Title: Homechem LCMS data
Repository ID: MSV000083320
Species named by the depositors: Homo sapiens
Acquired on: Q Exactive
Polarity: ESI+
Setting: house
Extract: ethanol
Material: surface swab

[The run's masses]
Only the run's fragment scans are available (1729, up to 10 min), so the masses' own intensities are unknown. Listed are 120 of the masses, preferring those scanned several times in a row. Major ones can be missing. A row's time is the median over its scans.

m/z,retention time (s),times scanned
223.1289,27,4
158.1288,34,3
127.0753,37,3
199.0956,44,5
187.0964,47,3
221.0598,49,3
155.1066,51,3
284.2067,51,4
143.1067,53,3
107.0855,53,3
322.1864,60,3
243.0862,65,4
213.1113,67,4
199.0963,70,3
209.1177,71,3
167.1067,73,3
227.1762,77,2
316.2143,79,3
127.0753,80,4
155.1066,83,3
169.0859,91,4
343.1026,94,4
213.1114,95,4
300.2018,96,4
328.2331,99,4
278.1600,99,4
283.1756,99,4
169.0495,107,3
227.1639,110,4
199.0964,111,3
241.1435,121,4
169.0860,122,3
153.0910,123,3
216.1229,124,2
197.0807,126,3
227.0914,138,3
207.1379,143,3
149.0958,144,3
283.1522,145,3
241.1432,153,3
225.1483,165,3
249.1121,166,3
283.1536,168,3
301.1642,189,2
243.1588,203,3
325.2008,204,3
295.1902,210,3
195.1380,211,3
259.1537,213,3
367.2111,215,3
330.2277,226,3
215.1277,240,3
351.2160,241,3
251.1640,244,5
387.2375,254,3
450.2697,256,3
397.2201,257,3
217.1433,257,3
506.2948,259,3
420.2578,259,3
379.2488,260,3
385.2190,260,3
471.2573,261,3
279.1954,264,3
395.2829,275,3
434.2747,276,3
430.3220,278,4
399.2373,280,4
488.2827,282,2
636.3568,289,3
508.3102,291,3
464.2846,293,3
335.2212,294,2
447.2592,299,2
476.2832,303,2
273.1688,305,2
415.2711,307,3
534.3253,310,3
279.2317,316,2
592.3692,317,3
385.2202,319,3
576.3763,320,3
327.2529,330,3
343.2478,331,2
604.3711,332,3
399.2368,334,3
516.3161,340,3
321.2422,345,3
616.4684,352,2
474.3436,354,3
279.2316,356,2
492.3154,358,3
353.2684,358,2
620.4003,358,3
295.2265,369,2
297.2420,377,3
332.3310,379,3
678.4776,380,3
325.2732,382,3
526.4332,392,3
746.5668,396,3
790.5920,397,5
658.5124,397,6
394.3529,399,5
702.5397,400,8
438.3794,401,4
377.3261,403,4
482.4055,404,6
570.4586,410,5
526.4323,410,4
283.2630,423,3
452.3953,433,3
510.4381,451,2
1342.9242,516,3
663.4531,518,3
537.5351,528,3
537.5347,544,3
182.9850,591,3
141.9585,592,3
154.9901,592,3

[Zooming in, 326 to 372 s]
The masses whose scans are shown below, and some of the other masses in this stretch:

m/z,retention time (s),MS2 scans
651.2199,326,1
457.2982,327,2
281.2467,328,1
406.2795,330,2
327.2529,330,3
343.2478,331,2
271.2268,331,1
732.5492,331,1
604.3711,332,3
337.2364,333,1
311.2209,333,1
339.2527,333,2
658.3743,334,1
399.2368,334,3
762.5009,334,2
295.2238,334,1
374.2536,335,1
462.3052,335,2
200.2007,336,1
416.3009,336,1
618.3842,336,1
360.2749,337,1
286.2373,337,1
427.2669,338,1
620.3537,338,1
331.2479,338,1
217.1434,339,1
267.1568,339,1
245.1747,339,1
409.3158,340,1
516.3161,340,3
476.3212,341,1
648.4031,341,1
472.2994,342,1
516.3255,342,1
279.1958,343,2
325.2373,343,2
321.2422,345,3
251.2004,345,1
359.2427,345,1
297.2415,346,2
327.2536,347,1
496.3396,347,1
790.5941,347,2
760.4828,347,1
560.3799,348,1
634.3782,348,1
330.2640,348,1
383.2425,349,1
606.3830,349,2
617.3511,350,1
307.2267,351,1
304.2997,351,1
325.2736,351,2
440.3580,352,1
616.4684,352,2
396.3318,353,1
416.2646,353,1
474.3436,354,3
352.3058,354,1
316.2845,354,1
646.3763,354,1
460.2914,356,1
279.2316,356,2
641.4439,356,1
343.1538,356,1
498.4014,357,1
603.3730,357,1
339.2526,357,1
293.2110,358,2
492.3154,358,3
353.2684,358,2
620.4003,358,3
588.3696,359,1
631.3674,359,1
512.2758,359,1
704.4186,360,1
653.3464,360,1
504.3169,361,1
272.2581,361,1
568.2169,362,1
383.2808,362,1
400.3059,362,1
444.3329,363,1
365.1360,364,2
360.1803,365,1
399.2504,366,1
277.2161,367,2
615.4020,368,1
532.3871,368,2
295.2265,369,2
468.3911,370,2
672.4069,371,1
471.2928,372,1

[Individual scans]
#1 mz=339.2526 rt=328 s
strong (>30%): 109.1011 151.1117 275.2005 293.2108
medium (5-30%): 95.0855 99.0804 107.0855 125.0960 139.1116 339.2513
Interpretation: A weak lead: FA 18:3;O2 ethyl ester, C20H34O4, [M+H]+. Estimated probability 0.51.
Assigned peaks:
- 339.2513 C20H35O4+ (precursor)
- 293.2108 C18H29O3+ (C2H6O lost)
- 275.2005 C18H27O2+
- 151.1117 C10H15O+
- 139.1116 C9H15O+
- 109.1011 C8H13+
- 107.0855 C8H11+
- 99.0804 C6H11O+
- 95.0855 C7H11+

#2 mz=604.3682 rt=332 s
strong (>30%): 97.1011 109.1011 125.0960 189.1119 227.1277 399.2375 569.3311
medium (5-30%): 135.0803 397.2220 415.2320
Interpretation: Best ion formula, uncertain: C30H54NO11+.
Assigned peaks:
- 569.3311 C30H49O10+ (H2O + NH3 lost)
- 415.2320 C21H35O8+
- 399.2375 C21H35O7+
- 397.2220 C21H33O7+
- 227.1277 C12H19O4+
- 189.1119 C9H17O4+
- 109.1011 C8H13+
- 97.1011 C7H13+

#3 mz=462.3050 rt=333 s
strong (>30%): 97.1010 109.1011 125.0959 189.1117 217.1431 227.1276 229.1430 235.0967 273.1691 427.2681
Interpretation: Ion C23H44NO8+, likely [M+NH4]+ of C23H40O8; structure open. Estimated probability 0.80.
Assigned peaks:
- 427.2681 C23H39O7+ (H2O + NH3 lost)
- 273.1691 C14H25O5+
- 235.0967 C13H15O4+
- 229.1430 C12H21O4+
- 227.1276 C12H19O4+
- 217.1431 C11H21O4+
- 189.1117 C9H17O4+
- 109.1011 C8H13+
- 97.1010 C7H13+

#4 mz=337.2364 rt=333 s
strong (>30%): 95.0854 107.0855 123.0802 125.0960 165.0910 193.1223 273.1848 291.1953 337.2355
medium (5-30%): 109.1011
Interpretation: The ion is C20H33O4+. Estimated probability 1.00.
Assigned peaks:
- 337.2355 C20H33O4+ (precursor)
- 291.1953 C18H27O3+ (C2H6O lost)
- 273.1848 C18H25O2+
- 193.1223 C12H17O2+
- 165.0910 C10H13O2+
- 109.1011 C8H13+
- 107.0855 C8H11+
- 95.0854 C7H11+

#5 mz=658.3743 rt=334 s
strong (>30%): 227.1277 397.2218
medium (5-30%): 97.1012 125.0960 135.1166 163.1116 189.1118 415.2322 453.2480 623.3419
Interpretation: Small ions: 163.1116 C11H15O+, 135.1166 C10H15+, 97.1012 C7H13+.

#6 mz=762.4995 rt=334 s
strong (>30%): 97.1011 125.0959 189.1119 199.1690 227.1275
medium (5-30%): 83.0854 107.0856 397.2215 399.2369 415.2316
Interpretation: Ion C39H72NO13+, likely [M+NH4]+ of C39H68O13; structure open. Estimated probability 0.74.
Assigned peaks:
- 415.2316 C21H35O8+
- 399.2369 C21H35O7+
- 397.2215 C21H33O7+
- 227.1275 C12H19O4+
- 199.1690 C12H23O2+
- 189.1119 C9H17O4+
- 107.0856 C8H11+
- 97.1011 C7H13+
- 83.0854 C6H11+

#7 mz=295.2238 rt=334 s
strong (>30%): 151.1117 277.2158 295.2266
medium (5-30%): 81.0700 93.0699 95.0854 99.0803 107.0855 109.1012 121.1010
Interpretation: Best ion formula, uncertain: C18H31O3+. Estimated probability 0.80.
Assigned peaks:
- 295.2266 C18H31O3+ (precursor)
- 277.2158 C18H29O2+ (H2O lost)
- 151.1117 C10H15O+
- 109.1012 C8H13+
- 107.0855 C8H11+
- 99.0803 C6H11O+
- 95.0854 C7H11+
- 93.0699 C7H9+
- 81.0700 C6H9+

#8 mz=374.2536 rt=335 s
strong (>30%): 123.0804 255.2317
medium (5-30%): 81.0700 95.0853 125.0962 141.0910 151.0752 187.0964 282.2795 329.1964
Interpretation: Best ion formula, uncertain: C19H36NO6+. This ion alone may not settle the call. Estimated probability 0.79.
Assigned peaks:
- 329.1964 C17H29O6+ (C2H7N lost)
- 255.2317 C16H31O2+
- 187.0964 C9H15O4+
- 151.0752 C9H11O2+
- 141.0910 C8H13O2+
- 95.0853 C7H11+
- 81.0700 C6H9+

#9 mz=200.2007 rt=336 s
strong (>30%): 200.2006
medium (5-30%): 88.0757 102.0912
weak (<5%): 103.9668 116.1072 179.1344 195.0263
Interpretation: [M+H]+ of C12H25NO; a weak lead is Dodecanamide, CCCCCCCCCCCC(N)=O or something close to it. Estimated probability 0.59.
Assigned peaks:
- 200.2006 C12H26NO+ (precursor)
- 116.1072 C6H14NO+ (C6H12 lost)
- 102.0912 C5H12NO+ (C7H14 lost)
- 88.0757 C4H10NO+

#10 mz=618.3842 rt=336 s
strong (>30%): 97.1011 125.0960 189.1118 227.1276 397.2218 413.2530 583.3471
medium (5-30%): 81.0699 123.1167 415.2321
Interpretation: Best ion formula, uncertain: C31H56NO11+.
Assigned peaks:
- 583.3471 C31H51O10+ (H2O + NH3 lost)
- 415.2321 C21H35O8+
- 413.2530 C22H37O7+
- 397.2218 C21H33O7+
- 227.1276 C12H19O4+
- 189.1118 C9H17O4+
- 123.1167 C9H15+
- 97.1011 C7H13+
- 81.0699 C6H9+

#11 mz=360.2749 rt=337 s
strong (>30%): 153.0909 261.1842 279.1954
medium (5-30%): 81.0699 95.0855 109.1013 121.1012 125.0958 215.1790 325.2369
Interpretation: Ion C19H38NO5+, likely [M+NH4]+ of C19H34O5; structure open. Estimated probability 0.81.
Assigned peaks:
- 325.2369 C19H33O4+ (H2O + NH3 lost)
- 279.1954 C17H27O3+
- 261.1842 C17H25O2+
- 215.1790 C16H23+
- 153.0909 C9H13O2+
- 109.1013 C8H13+
- 95.0855 C7H11+
- 81.0699 C6H9+
Ranked candidates for C19H34O5 [M+NH4]+:
- 0.12 CCOC(=O)CCCCCCCC(=O)CCCCCCCC(=O)O (in silico)
- 0.88 not listed

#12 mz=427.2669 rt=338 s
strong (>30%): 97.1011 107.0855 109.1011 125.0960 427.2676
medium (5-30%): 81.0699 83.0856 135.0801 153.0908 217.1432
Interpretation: Comes out with scan 3, and the two masses fit one molecule, C23H40O8, as [M+NH4]+ there and [M+H-H2O]+ here. Without that clue: Best ion formula, uncertain: C21H40NaO7+. This ion alone may not settle the call. Estimated probability 0.69.
Assigned peaks:
- 427.2676 C21H40NaO7+ (precursor)
- 217.1432 C11H21O4+
- 153.0908 C9H13O2+
- 109.1011 C8H13+
- 107.0855 C8H11+
- 97.1011 C7H13+
- 83.0856 C6H11+
- 81.0699 C6H9+

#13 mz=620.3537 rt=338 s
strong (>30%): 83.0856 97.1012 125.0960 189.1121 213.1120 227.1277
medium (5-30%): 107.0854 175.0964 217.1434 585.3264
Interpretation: Candidate ion formulas, none certain: C32H50N3O9+, score 0.57. Assuming C32H50N3O9+: assigned ions: 227.1277 C12H19O4+, 217.1434 C11H21O4+, 213.1120 C11H17O4+, 189.1121 C9H17O4+, 175.0964 C8H15O4+, 107.0854 C8H11+, 97.1012 C7H13+, 83.0856 C6H11+.

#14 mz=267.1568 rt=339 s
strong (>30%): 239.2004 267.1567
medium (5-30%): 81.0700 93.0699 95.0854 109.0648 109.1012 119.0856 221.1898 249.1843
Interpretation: The ion is C13H24NaO4+. Estimated probability 0.98. Likely class: Fatty Acyls. This ion alone may not settle the call.
Assigned peaks:
- 267.1567 C13H24NaO4+ (precursor)
- 119.0856 C9H11+
- 109.1012 C8H13+
- 109.0648 C7H9O+
- 95.0854 C7H11+
- 93.0699 C7H9+
- 81.0700 C6H9+

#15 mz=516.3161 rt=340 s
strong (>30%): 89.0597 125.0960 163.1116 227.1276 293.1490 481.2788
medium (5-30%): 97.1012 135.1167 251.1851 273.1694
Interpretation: Neutral losses: H2O + NH3 to 481.2788. Candidate ion formulas, none certain: C26H46NO9+, score 0.84. Assuming C26H46NO9+: fragments: 481.2788 C26H41O8+, 273.1694 C14H25O5+, 251.1851 C12H27O5+, 227.1276 C12H19O4+, 163.1116 C11H15O+, 135.1167 C10H15+, 97.1012 C7H13+, 89.0597 C4H9O2+.

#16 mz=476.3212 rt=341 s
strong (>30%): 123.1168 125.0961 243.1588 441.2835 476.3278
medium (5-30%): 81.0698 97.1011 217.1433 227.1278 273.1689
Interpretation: Neutral losses: H2O + NH3 to 441.2835. Candidate ion formulas, none certain: C24H46NO8+, score 0.84. Assuming C24H46NO8+: assigned ions: 441.2835 C24H41O7+, 273.1689 C14H25O5+, 243.1588 C13H23O4+, 227.1278 C12H19O4+, 217.1433 C11H21O4+, 123.1168 C9H15+, 97.1011 C7H13+, 81.0698 C6H9+.

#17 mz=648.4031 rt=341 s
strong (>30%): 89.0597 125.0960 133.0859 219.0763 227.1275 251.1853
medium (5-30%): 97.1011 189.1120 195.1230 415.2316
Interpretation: Small ions: 133.0859 C6H13O3+, 97.1011 C7H13+, 89.0597 C4H9O2+.

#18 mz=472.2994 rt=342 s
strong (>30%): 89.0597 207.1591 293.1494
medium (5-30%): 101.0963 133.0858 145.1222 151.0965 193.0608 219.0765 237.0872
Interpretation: Small ions: 151.0965 C6H15O4+, 145.1222 C8H17O2+, 133.0858 C6H13O3+, 101.0963 C6H13O+, 89.0597 C4H9O2+.

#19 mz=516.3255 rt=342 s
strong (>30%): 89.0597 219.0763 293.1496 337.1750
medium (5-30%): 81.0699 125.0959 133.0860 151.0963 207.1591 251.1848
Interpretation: Small ions: 151.0963 C6H15O4+, 133.0860 C6H13O3+, 89.0597 C4H9O2+, 81.0699 C6H9+.

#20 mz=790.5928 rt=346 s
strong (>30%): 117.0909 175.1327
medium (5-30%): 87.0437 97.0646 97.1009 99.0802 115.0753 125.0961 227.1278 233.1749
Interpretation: Small ions: 117.0909 C6H13O2+, 115.0753 C6H11O2+, 99.0802 C6H11O+, 97.1009 C7H13+, 97.0646 C6H9O+, 87.0437 C4H7O2+.

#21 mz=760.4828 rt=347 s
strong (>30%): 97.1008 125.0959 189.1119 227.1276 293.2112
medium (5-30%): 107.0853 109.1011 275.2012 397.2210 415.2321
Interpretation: Ion C39H70NO13+, likely [M+NH4]+ of C39H66O13; structure open. Estimated probability 0.86.
Assigned peaks:
- 415.2321 C21H35O8+
- 397.2210 C21H33O7+
- 293.2112 C18H29O3+
- 275.2012 C18H27O2+
- 227.1276 C12H19O4+
- 189.1119 C9H17O4+
- 109.1011 C8H13+
- 107.0853 C8H11+
- 97.1008 C7H13+

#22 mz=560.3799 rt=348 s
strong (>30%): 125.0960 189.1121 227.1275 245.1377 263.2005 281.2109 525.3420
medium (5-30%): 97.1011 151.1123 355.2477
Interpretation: Best ion formula, uncertain: C29H54NO9+.
Assigned peaks:
- 525.3420 C29H49O8+ (H2O + NH3 lost)
- 355.2477 C20H35O5+
- 281.2109 C17H29O3+
- 263.2005 C17H27O2+
- 245.1377 C12H21O5+
- 227.1275 C12H19O4+
- 189.1121 C9H17O4+
- 151.1123 C10H15O+
- 97.1011 C7H13+

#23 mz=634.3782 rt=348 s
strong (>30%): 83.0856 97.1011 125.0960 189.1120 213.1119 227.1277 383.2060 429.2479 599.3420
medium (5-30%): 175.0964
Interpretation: Ion C31H56NO12+, likely [M+NH4]+ of C31H52O12; structure open. Estimated probability 0.88.
Assigned peaks:
- 599.3420 C31H51O11+ (H2O + NH3 lost)
- 429.2479 C22H37O8+
- 383.2060 C20H31O7+
- 227.1277 C12H19O4+
- 213.1119 C11H17O4+
- 189.1120 C9H17O4+
- 175.0964 C8H15O4+
- 97.1011 C7H13+
- 83.0856 C6H11+

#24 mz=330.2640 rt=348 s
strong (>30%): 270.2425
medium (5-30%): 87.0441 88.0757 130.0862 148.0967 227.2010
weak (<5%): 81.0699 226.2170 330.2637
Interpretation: [M+H]+ of C18H35NO4; a weak lead is 2-[dodecanoyl(2-hydroxyethyl)amino]ethyl acetate, CCCCCCCCCCCC(=O)N(CCO)CCOC(C)=O or something close to it. Estimated probability 0.53. Likely class: Fatty Acyls.
Assigned peaks:
- 330.2637 C18H36NO4+ (precursor)
- 270.2425 C16H32NO2+ (C2H4O2 lost)
- 227.2010 C14H27O2+
- 226.2170 C14H28NO+
- 148.0967 C6H14NO3+
- 130.0862 C6H12NO2+
- 88.0757 C4H10NO+
- 87.0441 C4H7O2+

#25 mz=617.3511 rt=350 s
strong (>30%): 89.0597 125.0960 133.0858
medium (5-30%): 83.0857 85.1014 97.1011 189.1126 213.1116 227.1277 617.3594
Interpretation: Elutes with scan 23, and the two masses fit one molecule, C31H52O12, as [M+NH4]+ there and [M+H]+ here. The ion is then C31H53O12+.
Assigned peaks:
- 617.3594 C31H53O12+ (precursor)
- 227.1277 C12H19O4+
- 213.1116 C11H17O4+
- 189.1126 C9H17O4+
- 133.0858 C6H13O3+
- 97.1011 C7H13+
- 89.0597 C4H9O2+
- 85.1014 C6H13+
- 83.0857 C6H11+

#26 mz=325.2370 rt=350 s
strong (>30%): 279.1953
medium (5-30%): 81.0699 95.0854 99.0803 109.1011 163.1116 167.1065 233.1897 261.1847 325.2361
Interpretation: A weak lead: FA 17:3;O2 ethyl ester, C19H32O4, [M+H]+. Estimated probability 0.57.
Assigned peaks:
- 325.2361 C19H33O4+ (precursor)
- 279.1953 C17H27O3+ (C2H6O lost)
- 261.1847 C17H25O2+
- 233.1897 C16H25O+ (C3H8O3 lost)
- 167.1065 C10H15O2+
- 163.1116 C11H15O+
- 109.1011 C8H13+
- 99.0803 C6H11O+
- 95.0854 C7H11+
- 81.0699 C6H9+

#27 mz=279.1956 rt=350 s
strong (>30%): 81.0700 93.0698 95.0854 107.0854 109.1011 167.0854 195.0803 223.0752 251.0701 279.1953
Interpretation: The ion is C17H27O3+. Estimated probability 0.99.
Assigned peaks:
- 279.1953 C17H27O3+ (precursor)
- 109.1011 C8H13+
- 107.0854 C8H11+
- 95.0854 C7H11+
- 93.0698 C7H9+
- 81.0700 C6H9+

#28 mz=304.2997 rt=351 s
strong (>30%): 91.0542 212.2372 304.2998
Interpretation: Benzododecinium, CCCCCCCCCCCC[N+](C)(C)Cc1ccccc1 or a close isomer (C21H38N, [M]+). Estimated probability 0.97. Likely class: Benzene and substituted derivatives.
Assigned peaks:
- 304.2998 C21H38N+ (precursor)
- 212.2372 C14H30N+ (C7H8 lost)
- 91.0542 C7H7+

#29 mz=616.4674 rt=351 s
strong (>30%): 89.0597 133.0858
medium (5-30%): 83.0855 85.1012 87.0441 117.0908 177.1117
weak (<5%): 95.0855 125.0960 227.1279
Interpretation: Small ions: 133.0858 C6H13O3+, 117.0908 C6H13O2+, 89.0597 C4H9O2+, 87.0441 C4H7O2+, 85.1012 C6H13+, 83.0855 C6H11+.

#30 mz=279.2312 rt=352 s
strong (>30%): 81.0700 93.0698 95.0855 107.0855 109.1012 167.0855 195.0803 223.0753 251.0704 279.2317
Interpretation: The ion is C18H31O2+. Estimated probability 1.00.
Assigned peaks:
- 279.2317 C18H31O2+ (precursor)
- 109.1012 C8H13+
- 107.0855 C8H11+
- 95.0855 C7H11+
- 93.0698 C7H9+
- 81.0700 C6H9+

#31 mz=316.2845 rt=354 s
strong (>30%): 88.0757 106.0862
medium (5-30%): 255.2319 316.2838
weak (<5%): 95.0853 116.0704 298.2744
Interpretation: Likely N,N-bis(2-hydroxyethyl)tetradecanamide, CCCCCCCCCCCCCC(=O)N(CCO)CCO or a close isomer (C18H37NO3, [M+H]+). Estimated probability 0.73. Likely class: Fatty Acyls.
Assigned peaks:
- 316.2838 C18H38NO3+ (precursor)
- 298.2744 C18H36NO2+ (H2O lost)
- 255.2319 C16H31O2+ (C2H7NO lost)
- 106.0862 C4H12NO2+
- 88.0757 C4H10NO+

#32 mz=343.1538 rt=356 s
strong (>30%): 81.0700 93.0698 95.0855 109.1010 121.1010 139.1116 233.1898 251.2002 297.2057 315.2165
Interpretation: Best ion formula, uncertain: C20H23O5+. A better scan would help confirm this. Estimated probability 0.86.
Assigned peaks:
- 139.1116 C9H15O+
- 109.1010 C8H13+
- 95.0855 C7H11+
- 93.0698 C7H9+
- 81.0700 C6H9+

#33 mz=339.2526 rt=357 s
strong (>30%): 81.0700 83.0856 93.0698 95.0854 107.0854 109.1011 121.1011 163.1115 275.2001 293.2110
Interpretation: A weak lead: FA 18:3;O2 ethyl ester, C20H34O4, [M+H]+. Estimated probability 0.51.
Assigned peaks:
- 293.2110 C18H29O3+ (C2H6O lost)
- 275.2001 C18H27O2+
- 163.1115 C11H15O+
- 109.1011 C8H13+
- 107.0854 C8H11+
- 95.0854 C7H11+
- 93.0698 C7H9+
- 83.0856 C6H11+
- 81.0700 C6H9+

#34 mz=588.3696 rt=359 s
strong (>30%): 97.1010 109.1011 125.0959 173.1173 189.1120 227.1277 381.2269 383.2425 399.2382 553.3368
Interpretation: Small ions: 173.1173 C9H17O3+, 109.1011 C8H13+, 97.1010 C7H13+.

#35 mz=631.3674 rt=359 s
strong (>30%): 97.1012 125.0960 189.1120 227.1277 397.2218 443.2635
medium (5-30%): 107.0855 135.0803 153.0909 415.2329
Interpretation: Ion C32H55O12+, likely [M+H]+ of C32H54O12; structure open. Estimated probability 0.81.
Assigned peaks:
- 443.2635 C23H39O8+
- 415.2329 C21H35O8+
- 397.2218 C21H33O7+
- 227.1277 C12H19O4+
- 189.1120 C9H17O4+
- 153.0909 C9H13O2+
- 107.0855 C8H11+
- 97.1012 C7H13+

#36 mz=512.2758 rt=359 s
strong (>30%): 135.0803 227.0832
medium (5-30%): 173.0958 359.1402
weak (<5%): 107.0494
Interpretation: Ion C27H43ClNO6+, likely [M+NH4]+ of C27H39ClO6; structure open. Estimated probability 0.79. Likely class: Benzene and substituted derivatives.
Assigned peaks:
- 227.0832 C12H16ClO2+
- 173.0958 C12H13O+
- 107.0494 C7H7O+
Ranked candidates for C27H39ClO6 [M+NH4]+:
- 0.19 CCCCOCCOCC(O)COc1ccc(C(C)(C)c2ccc(OCC(O)CCl)cc2)cc1 (in silico)
- 0.81 not listed

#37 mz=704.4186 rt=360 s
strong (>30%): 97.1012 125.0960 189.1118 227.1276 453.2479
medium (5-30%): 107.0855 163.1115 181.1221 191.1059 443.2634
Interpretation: Small ions: 163.1115 C11H15O+, 107.0855 C8H11+, 97.1012 C7H13+. Candidate ion formulas, none certain: C35H62NO13+, score 0.09.

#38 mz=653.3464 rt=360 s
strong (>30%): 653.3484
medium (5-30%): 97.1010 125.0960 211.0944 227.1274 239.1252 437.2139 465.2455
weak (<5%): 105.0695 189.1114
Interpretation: Small ions: 105.0695 C8H9+, 97.1010 C7H13+.

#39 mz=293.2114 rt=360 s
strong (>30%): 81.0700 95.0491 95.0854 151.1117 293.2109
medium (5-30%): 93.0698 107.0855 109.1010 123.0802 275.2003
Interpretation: The ion is C18H29O3+. Estimated probability 1.00.
Assigned peaks:
- 293.2109 C18H29O3+ (precursor)
- 275.2003 C18H27O2+ (H2O lost)
- 151.1117 C10H15O+
- 109.1010 C8H13+
- 107.0855 C8H11+
- 95.0854 C7H11+
- 95.0491 C6H7O+
- 93.0698 C7H9+
- 81.0700 C6H9+

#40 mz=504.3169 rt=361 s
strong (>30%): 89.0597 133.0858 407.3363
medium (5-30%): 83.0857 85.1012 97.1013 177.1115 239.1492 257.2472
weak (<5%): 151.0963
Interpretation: Likely C12-alkyl-5-ethoxy-sulfate, CCCCCCCCCCCCOCCOCCOCCOCCOCCOS(=O)(=O)O or a close isomer (C22H46O9S, [M+NH4]+). Estimated probability 0.74. Likely class: Organic sulfuric acids and derivatives.
Assigned peaks:
- 407.3363 C22H47O6+ (H3NO3S lost)
- 257.2472 C16H33O2+
- 239.1492 C10H23O6+
- 177.1115 C8H17O4+
- 151.0963 C6H15O4+
- 133.0858 C6H13O3+
- 97.1013 C7H13+
- 89.0597 C4H9O2+
- 85.1012 C6H13+
- 83.0857 C6H11+

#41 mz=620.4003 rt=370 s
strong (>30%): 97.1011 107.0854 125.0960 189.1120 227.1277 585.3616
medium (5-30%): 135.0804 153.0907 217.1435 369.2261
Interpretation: Ion C31H58NO11+, likely [M+NH4]+ of C31H54O11; structure open. Estimated probability 0.98.
Assigned peaks:
- 585.3616 C31H53O10+ (H2O + NH3 lost)
- 369.2261 C20H33O6+
- 227.1277 C12H19O4+
- 217.1435 C11H21O4+
- 189.1120 C9H17O4+
- 153.0907 C9H13O2+
- 107.0854 C8H11+
- 97.1011 C7H13+

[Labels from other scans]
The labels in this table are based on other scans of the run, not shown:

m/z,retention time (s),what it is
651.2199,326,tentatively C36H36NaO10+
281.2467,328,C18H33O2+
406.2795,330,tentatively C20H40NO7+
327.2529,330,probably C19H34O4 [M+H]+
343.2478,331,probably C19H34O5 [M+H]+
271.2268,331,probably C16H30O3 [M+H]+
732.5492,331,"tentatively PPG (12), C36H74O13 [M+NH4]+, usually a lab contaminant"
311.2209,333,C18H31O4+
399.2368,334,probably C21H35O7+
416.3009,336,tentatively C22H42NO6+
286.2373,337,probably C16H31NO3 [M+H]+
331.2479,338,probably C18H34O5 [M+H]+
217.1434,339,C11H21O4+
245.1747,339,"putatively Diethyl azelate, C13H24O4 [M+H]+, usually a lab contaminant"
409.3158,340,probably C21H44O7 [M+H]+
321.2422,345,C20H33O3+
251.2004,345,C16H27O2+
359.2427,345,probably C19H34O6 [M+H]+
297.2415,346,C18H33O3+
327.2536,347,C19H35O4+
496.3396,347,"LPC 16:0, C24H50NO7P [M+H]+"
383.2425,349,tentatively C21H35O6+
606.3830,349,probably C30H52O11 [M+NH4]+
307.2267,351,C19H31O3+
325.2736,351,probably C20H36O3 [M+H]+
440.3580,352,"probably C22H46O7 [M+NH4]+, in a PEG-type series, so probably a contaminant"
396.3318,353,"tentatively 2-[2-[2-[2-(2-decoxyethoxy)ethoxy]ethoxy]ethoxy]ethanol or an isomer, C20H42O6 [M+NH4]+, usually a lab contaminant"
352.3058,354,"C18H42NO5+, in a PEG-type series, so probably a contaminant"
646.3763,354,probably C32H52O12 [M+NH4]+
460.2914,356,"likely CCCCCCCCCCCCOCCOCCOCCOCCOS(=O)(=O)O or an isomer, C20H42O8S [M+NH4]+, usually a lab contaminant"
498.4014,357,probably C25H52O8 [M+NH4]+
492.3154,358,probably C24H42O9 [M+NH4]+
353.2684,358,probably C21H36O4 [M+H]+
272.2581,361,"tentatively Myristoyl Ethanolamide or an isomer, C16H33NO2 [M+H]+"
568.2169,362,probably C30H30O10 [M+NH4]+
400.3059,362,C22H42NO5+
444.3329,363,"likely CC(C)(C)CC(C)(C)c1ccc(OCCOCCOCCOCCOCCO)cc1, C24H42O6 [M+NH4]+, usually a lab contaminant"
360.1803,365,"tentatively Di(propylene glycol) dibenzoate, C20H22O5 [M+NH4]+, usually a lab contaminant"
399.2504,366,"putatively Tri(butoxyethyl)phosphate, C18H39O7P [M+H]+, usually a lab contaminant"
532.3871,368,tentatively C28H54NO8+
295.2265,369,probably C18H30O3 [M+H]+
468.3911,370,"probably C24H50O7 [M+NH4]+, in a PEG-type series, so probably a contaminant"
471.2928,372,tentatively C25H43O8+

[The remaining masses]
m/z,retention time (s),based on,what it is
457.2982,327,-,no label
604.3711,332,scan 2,tentatively C30H54NO11+
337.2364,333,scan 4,C20H33O4+
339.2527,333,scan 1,"tentatively FA 18:3;O2 ethyl ester, C20H34O4 [M+H]+"
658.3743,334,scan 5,no label
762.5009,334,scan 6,probably C39H68O13 [M+NH4]+
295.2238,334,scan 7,tentatively C18H31O3+
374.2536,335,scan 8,tentatively C19H36NO6+
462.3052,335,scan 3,probably C23H40O8 [M+NH4]+
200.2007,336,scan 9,"tentatively Dodecanamide or an isomer, C12H25NO [M+H]+, usually a lab contaminant"
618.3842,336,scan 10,tentatively C31H56NO11+
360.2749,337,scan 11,probably C19H34O5 [M+NH4]+
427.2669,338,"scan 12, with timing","tentatively C21H40NaO7+, though it may just be [M+H-H2O]+ of the molecule that gives 462.3052 (C23H40O8)"
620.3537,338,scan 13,no label
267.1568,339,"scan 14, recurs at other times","probably C13H24NaO4+ (perhaps background, or a peak's tail)"
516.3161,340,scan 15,no label
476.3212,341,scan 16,no label
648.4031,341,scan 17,no label
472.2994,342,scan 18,no label
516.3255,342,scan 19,no label
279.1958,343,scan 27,C17H27O3+
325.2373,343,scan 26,"tentatively FA 17:3;O2 ethyl ester, C19H32O4 [M+H]+"
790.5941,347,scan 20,no label
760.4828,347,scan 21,probably C39H66O13 [M+NH4]+
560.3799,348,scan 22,tentatively C29H54NO9+
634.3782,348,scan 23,probably C31H52O12 [M+NH4]+
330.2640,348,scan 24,"tentatively 2-[dodecanoyl(2-hydroxyethyl)amino]ethyl acetate or an isomer, C18H35NO4 [M+H]+, usually a lab contaminant"
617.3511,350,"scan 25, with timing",probably [M+H]+ of the molecule that gives 634.3782 (C31H52O12)
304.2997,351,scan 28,"Benzododecinium or an isomer, C21H38N [M]+, usually a lab contaminant"
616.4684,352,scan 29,no label
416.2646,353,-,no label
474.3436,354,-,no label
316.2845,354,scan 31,"likely N,N-bis(2-hydroxyethyl)tetradecanamide or an isomer, C18H37NO3 [M+H]+, usually a lab contaminant"
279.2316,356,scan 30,C18H31O2+
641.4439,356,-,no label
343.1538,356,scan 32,tentatively C20H23O5+
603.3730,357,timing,probably [M+H]+ of the molecule that gives 620.4003 (C31H54O11)
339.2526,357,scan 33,"tentatively FA 18:3;O2 ethyl ester, C20H34O4 [M+H]+"
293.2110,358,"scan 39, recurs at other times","C18H29O3+ (perhaps background, or a peak's tail)"
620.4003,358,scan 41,probably C31H54O11 [M+NH4]+
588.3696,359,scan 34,no label
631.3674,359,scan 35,probably C32H54O12 [M+H]+
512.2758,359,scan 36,probably C27H39ClO6 [M+NH4]+
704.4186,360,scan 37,no label
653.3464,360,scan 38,no label
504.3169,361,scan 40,"likely C12-alkyl-5-ethoxy-sulfate or an isomer, C22H46O9S [M+NH4]+, usually a lab contaminant"
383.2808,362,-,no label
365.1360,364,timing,"probably [M+Na]+ of the molecule that gives 360.1803 (tentatively Di(propylene glycol) dibenzoate), usually a lab contaminant"
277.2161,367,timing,probably [M+H-H2O]+ of the molecule that gives 295.2265 (C18H30O3)
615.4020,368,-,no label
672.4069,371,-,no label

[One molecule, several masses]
- At 348 s, 2 masses probably come from one molecule, C31H52O12: 634.3782 [M+NH4]+ and 617.3511 [M+H]+.
- At 358 s, 2 masses probably come from one molecule, C31H54O11: 620.4003 [M+NH4]+ and 603.3730 [M+H]+.
- At 365 s, 2 masses probably come from one molecule, tentatively Di(propylene glycol) dibenzoate (C20H22O5), usually a lab contaminant: 360.1803 [M+NH4]+ and 365.1360 [M+Na]+.
- At 369 s, 2 masses probably come from one molecule, C18H30O3: 295.2265 [M+H]+ and 277.2161 [M+H-H2O]+.